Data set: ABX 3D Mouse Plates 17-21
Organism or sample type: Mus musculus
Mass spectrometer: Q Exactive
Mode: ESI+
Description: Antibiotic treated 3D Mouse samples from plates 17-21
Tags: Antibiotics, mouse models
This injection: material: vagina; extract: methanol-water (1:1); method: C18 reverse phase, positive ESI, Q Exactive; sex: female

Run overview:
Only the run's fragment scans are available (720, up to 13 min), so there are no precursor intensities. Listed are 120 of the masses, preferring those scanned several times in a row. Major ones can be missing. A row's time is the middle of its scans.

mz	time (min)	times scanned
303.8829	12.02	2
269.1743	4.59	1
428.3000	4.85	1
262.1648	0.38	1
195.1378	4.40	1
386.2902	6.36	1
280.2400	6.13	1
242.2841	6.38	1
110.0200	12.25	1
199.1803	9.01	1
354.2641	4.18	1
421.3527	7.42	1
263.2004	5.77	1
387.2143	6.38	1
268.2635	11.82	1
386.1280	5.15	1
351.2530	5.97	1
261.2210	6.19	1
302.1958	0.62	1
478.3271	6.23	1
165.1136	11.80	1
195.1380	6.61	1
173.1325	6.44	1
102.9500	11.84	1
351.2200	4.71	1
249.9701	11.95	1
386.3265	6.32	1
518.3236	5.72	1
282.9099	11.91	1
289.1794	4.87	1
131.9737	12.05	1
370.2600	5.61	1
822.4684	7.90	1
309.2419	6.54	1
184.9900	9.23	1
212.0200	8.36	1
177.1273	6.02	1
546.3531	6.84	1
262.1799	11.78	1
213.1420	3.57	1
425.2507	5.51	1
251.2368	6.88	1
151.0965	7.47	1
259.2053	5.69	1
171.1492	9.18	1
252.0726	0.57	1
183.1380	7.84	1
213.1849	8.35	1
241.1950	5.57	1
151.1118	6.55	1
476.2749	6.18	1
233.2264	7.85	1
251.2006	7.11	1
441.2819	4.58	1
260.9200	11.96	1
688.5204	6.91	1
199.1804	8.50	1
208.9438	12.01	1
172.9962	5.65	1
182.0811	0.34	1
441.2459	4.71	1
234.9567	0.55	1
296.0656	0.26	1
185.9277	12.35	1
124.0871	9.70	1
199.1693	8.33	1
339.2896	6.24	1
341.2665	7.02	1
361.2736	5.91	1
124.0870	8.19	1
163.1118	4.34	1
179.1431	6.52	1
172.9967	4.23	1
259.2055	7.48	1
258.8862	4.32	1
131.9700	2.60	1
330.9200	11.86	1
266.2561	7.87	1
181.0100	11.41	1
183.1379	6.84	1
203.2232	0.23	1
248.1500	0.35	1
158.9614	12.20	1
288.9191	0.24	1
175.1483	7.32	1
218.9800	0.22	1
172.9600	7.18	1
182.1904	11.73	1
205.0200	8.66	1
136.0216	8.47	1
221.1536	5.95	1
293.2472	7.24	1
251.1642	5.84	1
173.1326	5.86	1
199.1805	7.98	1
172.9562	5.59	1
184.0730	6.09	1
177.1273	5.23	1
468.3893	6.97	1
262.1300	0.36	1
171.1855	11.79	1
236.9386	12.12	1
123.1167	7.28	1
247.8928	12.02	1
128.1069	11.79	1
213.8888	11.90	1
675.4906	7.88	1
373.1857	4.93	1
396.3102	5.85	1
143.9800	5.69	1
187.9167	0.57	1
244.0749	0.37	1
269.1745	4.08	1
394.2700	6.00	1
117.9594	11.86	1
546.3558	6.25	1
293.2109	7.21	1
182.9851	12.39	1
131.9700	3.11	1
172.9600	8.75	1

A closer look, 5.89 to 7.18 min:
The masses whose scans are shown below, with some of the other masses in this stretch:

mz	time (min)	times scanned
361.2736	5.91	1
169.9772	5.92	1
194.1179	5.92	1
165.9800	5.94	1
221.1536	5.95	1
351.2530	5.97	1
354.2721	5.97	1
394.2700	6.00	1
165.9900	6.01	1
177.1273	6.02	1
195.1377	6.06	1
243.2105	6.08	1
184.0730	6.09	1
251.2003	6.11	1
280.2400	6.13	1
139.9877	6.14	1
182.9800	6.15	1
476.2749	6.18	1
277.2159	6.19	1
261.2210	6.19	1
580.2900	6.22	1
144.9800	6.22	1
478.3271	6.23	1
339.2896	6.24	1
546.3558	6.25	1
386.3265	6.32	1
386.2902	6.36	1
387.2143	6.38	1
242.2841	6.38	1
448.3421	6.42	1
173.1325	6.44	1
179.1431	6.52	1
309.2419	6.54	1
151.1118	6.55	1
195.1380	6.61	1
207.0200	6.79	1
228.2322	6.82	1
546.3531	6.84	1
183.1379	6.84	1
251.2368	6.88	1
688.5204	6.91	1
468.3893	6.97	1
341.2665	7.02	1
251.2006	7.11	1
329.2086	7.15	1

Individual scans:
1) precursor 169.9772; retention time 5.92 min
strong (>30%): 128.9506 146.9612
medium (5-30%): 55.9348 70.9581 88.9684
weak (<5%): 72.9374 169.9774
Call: Likely inorganic or metal-containing ion.

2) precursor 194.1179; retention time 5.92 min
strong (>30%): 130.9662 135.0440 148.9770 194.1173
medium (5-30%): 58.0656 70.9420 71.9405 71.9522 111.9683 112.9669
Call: Composition C11H16NO2+; not identified further. Some main peaks are unassigned, so the spectrum may be mixed.

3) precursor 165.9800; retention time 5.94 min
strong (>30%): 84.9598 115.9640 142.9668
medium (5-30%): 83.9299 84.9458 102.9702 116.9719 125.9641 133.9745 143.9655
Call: Likely inorganic or metal-containing ion.

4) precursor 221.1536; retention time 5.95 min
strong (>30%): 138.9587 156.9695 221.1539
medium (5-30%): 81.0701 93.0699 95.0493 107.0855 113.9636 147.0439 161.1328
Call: Ion formula probably C14H21O2+. Some main peaks are unassigned, so the spectrum may be mixed.

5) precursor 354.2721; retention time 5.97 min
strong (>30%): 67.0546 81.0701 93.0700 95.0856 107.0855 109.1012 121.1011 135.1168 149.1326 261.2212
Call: A weak lead: MG 18:3, C21H36O4, [M+H]+. The selected precursor is its M+1 isotope peak.

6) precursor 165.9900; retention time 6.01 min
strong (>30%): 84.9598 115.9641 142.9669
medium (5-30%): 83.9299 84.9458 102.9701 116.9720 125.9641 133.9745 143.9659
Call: Likely inorganic or metal-containing ion.

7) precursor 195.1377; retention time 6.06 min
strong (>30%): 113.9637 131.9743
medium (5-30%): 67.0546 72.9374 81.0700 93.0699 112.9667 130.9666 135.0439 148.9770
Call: Ion C12H19O2+, likely [M+H]+ of C12H18O2; structure open. Some main peaks are unassigned, so the spectrum may be mixed.

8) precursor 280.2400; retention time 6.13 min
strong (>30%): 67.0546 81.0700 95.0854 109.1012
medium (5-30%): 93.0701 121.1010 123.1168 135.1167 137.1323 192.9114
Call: Ion formula probably C16H35KN+. Another ion of the same compound would help confirm this.

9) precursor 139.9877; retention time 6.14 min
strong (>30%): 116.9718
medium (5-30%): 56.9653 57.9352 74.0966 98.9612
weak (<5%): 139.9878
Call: Likely inorganic or metal-containing ion.

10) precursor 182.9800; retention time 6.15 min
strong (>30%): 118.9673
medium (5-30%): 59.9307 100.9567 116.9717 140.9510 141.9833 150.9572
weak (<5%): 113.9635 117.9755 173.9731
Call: Likely inorganic or metal-containing ion.

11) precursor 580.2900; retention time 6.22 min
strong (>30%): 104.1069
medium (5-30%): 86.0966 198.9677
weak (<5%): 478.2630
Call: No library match. Tentative formulas, best first: C28H47NNaO8S+ 0.25. Small ions: 104.1069 C5H14NO+, 86.0966 C5H12N+. Commonly read as 104.1069 (choline), though other structures fit.

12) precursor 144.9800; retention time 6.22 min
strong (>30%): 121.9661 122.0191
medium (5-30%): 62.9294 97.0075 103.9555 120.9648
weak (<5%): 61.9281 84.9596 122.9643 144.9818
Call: Likely inorganic or metal-containing ion.

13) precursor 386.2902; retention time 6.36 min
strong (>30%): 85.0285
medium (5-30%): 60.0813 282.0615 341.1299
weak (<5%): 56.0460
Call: Fragments are those of a acylcarnitine. Mass fits CAR 14:1;O, C21H39NO5, as [M+H]+. Only the carbons, unsaturation and extra oxygens of the chain are known.
Annotated peaks:
m/z 60.0813 C3H10N+
m/z 85.0285 C4H5O2+

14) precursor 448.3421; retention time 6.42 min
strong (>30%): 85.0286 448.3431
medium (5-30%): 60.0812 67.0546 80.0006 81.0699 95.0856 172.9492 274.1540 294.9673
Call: Composition C27H46NO4+; not identified further.
Annotated peaks:
m/z 60.0812 C3H10N+
m/z 67.0546 C5H7+
m/z 81.0699 C6H9+
m/z 85.0286 C4H5O2+
m/z 95.0856 C7H11+
m/z 448.3431 C27H46NO4+ precursor

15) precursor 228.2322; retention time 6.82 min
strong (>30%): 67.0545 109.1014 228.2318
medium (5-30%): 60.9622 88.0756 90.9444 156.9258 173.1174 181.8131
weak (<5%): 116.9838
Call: Composition C14H30NO+; not identified further.
Annotated peaks:
m/z 67.0545 C5H7+
m/z 88.0756 C4H10NO+ (loss of C10H20)
m/z 109.1014 C8H13+
m/z 228.2318 C14H30NO+ precursor

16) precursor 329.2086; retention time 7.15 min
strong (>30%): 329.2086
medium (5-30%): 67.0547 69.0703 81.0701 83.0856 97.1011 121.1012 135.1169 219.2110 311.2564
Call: Composition C19H30NaO3+; not identified further. Another ion of the same compound would help confirm this.
Annotated peaks:
m/z 67.0547 C5H7+
m/z 69.0703 C5H9+
m/z 81.0701 C6H9+
m/z 83.0856 C6H11+
m/z 97.1011 C7H13+
m/z 121.1012 C9H13+
m/z 135.1169 C10H15+ (loss of C9H15NaO3)
m/z 219.2110 C16H27+ (loss of C3H3NaO3)
m/z 329.2086 C19H30NaO3+ precursor

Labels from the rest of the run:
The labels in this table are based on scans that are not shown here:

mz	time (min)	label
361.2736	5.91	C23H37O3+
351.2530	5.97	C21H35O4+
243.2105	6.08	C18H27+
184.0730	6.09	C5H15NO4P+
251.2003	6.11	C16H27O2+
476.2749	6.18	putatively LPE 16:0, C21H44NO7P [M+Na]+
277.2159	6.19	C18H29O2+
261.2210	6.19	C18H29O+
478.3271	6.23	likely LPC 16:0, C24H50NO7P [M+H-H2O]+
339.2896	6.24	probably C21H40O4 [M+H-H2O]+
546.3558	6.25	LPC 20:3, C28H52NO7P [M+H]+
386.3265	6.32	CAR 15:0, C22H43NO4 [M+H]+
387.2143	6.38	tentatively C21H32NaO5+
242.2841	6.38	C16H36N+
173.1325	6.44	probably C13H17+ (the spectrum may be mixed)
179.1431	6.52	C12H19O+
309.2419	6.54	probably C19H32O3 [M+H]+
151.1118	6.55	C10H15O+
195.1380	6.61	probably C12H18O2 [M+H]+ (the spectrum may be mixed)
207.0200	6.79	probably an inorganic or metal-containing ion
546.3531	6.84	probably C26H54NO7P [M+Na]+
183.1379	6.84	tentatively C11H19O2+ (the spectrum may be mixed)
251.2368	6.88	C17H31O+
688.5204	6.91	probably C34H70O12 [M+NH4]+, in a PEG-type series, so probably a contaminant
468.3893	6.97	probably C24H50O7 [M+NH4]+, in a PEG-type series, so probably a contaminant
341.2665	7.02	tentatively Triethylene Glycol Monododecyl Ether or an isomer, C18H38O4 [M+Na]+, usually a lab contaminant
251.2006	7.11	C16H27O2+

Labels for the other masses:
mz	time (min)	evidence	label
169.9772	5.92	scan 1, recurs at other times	probably an inorganic or metal-containing ion (perhaps background, or a peak's tail)
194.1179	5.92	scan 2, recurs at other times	probably C11H16NO2+ (the spectrum may be mixed) (perhaps background, or a peak's tail)
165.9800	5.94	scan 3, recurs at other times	probably an inorganic or metal-containing ion (perhaps background, or a peak's tail)
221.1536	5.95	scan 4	tentatively C14H21O2+ (the spectrum may be mixed)
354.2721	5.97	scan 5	perhaps an isotope peak of C21H37O4+
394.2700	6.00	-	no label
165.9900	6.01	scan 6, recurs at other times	probably an inorganic or metal-containing ion (perhaps background, or a peak's tail)
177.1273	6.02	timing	probably [M+H-H2O]+ of the molecule that gives 195.1377 (C12H18O2)
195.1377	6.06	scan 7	probably C12H18O2 [M+H]+ (the spectrum may be mixed)
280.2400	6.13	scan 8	tentatively C16H35KN+
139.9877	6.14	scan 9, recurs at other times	probably an inorganic or metal-containing ion (perhaps background, or a peak's tail)
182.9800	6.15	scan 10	probably an inorganic or metal-containing ion
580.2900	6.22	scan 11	no label
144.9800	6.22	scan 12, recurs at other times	probably an inorganic or metal-containing ion (perhaps background, or a peak's tail)
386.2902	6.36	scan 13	CAR 14:1;O, C21H39NO5 [M+H]+
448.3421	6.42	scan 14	C27H46NO4+
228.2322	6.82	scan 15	C14H30NO+
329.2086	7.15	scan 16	probably C19H30NaO3+

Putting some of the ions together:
- At 6.06 min, 2 masses probably come from one molecule, C12H18O2: 195.1377 [M+H]+ and 177.1273 [M+H-H2O]+.